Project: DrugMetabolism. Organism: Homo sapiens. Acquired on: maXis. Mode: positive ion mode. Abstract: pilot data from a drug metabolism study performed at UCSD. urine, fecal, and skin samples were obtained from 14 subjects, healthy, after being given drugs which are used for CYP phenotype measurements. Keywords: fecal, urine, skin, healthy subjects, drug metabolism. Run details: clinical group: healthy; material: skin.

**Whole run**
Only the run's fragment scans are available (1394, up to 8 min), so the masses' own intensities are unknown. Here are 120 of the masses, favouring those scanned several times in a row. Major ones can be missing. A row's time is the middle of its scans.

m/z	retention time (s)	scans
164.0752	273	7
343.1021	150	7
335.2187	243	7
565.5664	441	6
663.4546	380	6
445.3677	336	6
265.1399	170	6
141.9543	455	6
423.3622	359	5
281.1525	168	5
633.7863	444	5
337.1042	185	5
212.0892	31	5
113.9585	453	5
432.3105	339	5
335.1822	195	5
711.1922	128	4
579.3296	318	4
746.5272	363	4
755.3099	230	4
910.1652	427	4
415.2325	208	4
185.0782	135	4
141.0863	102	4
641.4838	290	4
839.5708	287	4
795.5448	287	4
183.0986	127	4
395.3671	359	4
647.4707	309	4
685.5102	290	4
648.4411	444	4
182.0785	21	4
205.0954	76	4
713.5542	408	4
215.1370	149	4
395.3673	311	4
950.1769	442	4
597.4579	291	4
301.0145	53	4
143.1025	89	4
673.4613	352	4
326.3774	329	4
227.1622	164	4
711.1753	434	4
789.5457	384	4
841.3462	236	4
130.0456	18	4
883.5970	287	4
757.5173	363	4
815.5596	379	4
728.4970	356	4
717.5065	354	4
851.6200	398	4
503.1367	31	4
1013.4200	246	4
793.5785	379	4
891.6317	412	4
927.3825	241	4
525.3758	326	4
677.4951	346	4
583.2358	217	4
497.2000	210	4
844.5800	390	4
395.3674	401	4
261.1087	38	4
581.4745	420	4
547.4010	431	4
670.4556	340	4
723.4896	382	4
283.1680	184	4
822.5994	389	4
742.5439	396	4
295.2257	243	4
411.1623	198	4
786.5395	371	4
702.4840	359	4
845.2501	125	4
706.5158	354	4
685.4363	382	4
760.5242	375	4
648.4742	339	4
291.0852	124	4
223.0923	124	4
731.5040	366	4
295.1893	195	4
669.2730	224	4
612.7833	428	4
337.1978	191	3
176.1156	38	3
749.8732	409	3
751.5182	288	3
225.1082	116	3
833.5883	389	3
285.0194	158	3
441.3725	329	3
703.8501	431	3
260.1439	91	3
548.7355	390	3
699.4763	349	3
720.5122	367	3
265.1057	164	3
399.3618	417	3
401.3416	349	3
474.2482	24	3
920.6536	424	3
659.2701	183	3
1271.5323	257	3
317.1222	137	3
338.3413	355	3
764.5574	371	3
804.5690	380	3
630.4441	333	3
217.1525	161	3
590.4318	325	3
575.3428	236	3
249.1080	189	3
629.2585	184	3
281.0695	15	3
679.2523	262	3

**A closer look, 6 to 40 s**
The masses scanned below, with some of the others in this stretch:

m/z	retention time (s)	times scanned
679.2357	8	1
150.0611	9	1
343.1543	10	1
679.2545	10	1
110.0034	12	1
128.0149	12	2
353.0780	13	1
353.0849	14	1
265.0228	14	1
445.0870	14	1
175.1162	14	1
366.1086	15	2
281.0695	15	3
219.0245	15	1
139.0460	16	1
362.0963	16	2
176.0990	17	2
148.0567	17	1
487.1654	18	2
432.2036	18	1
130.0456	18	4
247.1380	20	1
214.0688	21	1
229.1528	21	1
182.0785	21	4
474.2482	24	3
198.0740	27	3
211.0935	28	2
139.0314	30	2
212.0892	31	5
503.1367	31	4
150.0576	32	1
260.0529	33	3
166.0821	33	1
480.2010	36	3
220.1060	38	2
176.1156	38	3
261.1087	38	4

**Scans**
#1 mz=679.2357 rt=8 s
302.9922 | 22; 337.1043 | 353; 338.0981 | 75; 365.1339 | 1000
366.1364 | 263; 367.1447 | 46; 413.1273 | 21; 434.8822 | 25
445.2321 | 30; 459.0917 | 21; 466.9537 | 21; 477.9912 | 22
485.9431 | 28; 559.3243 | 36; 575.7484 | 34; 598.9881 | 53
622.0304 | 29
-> Ranked ion formulas (unconfirmed): C36H39O13+ 0.14.

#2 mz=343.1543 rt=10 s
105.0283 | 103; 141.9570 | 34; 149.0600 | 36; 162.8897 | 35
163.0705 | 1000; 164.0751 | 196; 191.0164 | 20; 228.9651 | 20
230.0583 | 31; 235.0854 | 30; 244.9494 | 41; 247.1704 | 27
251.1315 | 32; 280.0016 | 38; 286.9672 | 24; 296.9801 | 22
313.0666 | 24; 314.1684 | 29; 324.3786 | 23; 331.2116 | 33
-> Ion formula C20H23O5+; adduct and structure open. This scan alone may not settle the call. Some main peaks are unassigned, so the spectrum may be mixed.

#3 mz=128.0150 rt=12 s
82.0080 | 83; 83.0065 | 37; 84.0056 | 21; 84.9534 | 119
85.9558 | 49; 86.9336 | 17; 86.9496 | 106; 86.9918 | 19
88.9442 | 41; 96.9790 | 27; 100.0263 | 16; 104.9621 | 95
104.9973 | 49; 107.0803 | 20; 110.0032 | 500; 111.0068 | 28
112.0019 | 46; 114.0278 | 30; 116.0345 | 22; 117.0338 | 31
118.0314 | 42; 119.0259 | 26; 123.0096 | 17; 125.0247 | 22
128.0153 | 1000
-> Ion formula C5H6NOS+; adduct and structure open. This scan alone may not settle the call.

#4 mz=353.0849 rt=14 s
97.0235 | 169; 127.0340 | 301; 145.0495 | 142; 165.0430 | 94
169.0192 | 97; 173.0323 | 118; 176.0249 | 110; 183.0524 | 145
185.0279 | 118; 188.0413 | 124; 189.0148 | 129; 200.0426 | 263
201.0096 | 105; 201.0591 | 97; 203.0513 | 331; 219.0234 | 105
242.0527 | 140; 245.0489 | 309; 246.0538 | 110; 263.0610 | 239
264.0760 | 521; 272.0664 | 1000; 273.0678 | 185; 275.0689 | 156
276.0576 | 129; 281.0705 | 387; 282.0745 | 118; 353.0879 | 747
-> Ranked ion formulas (unconfirmed): C10H18N4O8P+ 0.21.

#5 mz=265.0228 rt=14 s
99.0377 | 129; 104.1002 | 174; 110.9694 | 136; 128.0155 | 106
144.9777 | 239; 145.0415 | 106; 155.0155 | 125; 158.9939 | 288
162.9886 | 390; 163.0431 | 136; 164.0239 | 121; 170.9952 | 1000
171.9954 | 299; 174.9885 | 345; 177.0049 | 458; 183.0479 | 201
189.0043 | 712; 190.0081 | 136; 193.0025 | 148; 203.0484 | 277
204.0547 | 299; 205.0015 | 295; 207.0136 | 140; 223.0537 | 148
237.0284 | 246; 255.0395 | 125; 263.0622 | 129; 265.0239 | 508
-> Precursor loses CO to 237.0284, C2H4O2 to 205.0015.

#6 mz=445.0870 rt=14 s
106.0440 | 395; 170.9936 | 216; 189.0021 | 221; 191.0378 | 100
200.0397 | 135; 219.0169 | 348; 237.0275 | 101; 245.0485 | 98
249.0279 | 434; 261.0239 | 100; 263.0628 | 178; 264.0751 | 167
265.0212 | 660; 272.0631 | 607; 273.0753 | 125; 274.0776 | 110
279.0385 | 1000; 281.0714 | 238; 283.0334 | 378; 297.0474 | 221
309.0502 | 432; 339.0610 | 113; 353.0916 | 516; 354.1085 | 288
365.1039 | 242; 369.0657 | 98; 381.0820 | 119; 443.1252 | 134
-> Reads as metal adduct ion. Estimated probability 0.86.

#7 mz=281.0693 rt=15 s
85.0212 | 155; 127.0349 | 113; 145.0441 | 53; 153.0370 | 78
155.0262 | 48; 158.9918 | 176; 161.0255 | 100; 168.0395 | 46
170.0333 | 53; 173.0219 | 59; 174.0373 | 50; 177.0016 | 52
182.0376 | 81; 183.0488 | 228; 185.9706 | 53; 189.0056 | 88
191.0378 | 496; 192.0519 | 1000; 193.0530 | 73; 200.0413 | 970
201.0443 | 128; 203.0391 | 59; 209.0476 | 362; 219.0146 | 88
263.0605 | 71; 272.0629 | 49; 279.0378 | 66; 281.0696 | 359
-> Likely calcium adduct ion: CaC12H17O5+. Estimated probability 0.55.

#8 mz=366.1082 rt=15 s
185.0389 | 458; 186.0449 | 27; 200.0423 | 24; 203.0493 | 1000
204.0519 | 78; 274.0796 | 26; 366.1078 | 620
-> Ranked ion formulas (unconfirmed): C19H16N3O5+ 0.39.

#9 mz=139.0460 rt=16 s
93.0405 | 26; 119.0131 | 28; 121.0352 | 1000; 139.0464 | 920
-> Best ion formula, uncertain: C4H8N2NaO2+. Estimated probability 0.60.
Annotated peaks: 121.0352 C4H6N2NaO+; 139.0464 C4H8N2NaO2+ (precursor)

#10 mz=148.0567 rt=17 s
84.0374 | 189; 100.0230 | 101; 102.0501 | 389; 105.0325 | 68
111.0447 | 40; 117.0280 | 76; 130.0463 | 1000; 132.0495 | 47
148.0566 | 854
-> Best ion formula, uncertain: C3H11NNaO4+. Another ion of the same compound would help confirm this. Estimated probability 0.79.
Annotated peaks: 130.0463 C3H9NNaO3+; 148.0566 C3H11NNaO4+ (precursor)

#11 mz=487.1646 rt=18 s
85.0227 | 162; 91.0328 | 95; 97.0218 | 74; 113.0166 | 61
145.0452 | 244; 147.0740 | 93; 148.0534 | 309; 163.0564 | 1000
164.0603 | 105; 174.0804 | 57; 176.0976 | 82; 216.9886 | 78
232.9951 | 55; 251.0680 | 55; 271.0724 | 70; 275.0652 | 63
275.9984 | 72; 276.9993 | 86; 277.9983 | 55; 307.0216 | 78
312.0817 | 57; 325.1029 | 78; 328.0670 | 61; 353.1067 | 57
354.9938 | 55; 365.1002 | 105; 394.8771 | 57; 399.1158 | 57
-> Ion formula C18H31O15+; adduct and structure open. This scan alone may not settle the call. Some main peaks are unassigned, so the spectrum may be mixed.

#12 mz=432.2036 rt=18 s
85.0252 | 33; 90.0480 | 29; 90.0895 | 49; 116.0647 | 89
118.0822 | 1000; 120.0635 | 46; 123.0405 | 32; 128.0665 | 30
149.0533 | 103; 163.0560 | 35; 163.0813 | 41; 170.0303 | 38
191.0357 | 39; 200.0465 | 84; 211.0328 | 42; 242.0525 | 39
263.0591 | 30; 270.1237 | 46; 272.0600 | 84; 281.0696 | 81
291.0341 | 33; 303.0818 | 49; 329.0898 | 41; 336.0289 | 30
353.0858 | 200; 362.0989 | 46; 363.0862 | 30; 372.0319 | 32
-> Best ion formula, uncertain: C23H30NO7+. This scan alone may not settle the call.

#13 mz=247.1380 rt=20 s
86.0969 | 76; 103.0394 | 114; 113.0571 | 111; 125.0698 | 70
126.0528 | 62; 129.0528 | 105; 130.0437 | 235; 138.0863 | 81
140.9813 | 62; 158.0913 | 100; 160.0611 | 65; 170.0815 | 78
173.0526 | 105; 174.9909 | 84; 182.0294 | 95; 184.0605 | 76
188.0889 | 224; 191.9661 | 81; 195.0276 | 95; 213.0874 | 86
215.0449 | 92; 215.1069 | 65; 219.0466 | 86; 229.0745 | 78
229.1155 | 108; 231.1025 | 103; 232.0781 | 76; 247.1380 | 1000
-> Best ion formula, uncertain: C9H19N4O4+. This scan alone may not settle the call.

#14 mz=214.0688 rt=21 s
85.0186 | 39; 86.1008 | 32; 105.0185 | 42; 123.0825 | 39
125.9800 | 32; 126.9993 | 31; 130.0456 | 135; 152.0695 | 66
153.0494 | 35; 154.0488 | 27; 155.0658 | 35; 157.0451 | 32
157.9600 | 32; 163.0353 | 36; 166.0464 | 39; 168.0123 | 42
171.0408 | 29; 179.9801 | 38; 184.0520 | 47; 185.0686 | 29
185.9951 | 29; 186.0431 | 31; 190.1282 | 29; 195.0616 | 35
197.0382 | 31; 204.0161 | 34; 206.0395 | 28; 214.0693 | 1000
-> Best ion formula, uncertain: C9H12NO5+. This scan alone may not settle the call.

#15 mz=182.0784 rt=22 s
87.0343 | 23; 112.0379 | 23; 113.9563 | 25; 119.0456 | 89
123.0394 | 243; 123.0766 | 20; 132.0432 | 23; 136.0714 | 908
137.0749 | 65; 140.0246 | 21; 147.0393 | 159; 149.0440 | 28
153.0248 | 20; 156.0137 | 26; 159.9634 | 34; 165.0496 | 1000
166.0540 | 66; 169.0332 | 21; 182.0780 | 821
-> Best ion formula, uncertain: C7H13NNaO3+. This scan alone may not settle the call. Estimated probability 0.75.
Annotated peaks: 119.0456 C6H8NaO+; 123.0394 C5H8NaO2+; 136.0714 C6H11NNaO+; 182.0780 C7H13NNaO3+ (precursor)

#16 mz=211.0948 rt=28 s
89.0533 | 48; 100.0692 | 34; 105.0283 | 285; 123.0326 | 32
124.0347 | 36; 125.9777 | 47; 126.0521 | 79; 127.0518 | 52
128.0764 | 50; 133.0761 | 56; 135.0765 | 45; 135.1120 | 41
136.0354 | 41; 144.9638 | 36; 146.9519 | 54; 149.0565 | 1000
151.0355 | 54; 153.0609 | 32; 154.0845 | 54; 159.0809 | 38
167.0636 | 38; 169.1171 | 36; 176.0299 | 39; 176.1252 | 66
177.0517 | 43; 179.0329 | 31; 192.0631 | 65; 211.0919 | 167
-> Ion formula C11H15O4+; adduct and structure open. This scan alone may not settle the call. Some main peaks are unassigned, so the spectrum may be mixed.

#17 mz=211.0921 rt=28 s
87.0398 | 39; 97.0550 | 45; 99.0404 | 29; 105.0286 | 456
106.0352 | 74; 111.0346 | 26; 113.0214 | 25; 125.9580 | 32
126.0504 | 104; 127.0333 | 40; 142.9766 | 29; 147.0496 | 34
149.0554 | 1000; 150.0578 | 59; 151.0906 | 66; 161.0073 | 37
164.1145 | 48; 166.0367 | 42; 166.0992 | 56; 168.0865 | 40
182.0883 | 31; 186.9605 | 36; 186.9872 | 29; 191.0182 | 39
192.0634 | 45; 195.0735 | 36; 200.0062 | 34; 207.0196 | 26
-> Best ion formula, uncertain: C9H16NaO4+. This scan alone may not settle the call. Estimated probability 0.78.
Annotated peaks: 149.0554 C7H10NaO2+

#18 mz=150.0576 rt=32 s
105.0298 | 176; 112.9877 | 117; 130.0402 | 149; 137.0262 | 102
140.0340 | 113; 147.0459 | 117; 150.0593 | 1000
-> Best ion formula, uncertain: C5H12NO2S+. This scan alone may not settle the call.

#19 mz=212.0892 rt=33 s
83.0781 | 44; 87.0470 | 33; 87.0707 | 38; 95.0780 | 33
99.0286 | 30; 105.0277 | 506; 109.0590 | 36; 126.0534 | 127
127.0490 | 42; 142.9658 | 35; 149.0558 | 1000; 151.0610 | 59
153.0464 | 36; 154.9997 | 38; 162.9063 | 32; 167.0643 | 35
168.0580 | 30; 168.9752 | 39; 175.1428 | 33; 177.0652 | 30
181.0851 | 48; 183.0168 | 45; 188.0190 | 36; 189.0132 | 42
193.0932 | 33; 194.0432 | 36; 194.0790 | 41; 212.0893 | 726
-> Likely formula C10H10O4 ([M+NH4]+, ion C10H14NO4+). Some main peaks are unassigned, so the spectrum may be mixed.

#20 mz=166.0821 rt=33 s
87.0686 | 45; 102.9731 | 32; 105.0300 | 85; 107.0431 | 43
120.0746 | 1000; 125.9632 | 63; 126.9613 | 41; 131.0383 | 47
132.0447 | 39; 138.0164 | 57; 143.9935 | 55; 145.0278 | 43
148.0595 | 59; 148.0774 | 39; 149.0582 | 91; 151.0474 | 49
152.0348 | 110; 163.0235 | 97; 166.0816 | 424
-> Ranked ion formulas (unconfirmed): C4H12N3O4+ 0.62. Top candidate: [M+H]+ of C4H11N3O4. Assuming C4H12N3O4+: fragment formulas: 120.0746 C3H10N3O2+, 107.0431 C2H7N2O3+, 105.0300 C2H5N2O3+.

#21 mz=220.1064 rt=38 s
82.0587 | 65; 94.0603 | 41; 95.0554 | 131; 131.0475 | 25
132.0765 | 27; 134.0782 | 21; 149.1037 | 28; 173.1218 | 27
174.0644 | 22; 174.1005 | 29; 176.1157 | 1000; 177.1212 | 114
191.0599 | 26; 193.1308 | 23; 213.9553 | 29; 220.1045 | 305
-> Precursor loses CO2 to 176.1157. Ranked ion formulas (unconfirmed): C11H14N3O2+ 0.09.

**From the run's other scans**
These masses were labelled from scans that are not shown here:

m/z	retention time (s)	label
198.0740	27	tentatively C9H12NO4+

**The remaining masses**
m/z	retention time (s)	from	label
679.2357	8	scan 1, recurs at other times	not assigned (perhaps background, or a peak's tail)
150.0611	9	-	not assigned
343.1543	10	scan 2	probably C20H23O5+ (the spectrum may be mixed)
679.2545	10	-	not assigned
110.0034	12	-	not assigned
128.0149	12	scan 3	probably C5H6NOS+
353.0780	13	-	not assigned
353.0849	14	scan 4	not assigned
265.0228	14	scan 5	not assigned
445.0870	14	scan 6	probably a metal adduct ion
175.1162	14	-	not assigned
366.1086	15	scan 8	not assigned
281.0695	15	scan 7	probably a calcium adduct ion
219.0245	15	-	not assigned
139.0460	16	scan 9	tentatively C4H8N2NaO2+
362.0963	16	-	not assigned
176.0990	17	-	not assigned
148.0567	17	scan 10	tentatively C3H11NNaO4+
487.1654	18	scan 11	probably C18H31O15+ (the spectrum may be mixed)
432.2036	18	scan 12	tentatively C23H30NO7+
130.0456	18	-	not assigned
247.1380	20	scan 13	tentatively C9H19N4O4+
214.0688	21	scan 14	tentatively C9H12NO5+
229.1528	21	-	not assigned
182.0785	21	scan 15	tentatively C7H13NNaO3+
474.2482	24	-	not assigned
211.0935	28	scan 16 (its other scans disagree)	probably C11H15O4+ (the spectrum may be mixed)
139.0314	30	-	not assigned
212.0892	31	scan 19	probably C10H10O4 [M+NH4]+ (the spectrum may be mixed)
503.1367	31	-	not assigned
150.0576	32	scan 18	tentatively C5H12NO2S+
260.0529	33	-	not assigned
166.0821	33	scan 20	not assigned
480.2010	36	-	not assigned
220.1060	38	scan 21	not assigned
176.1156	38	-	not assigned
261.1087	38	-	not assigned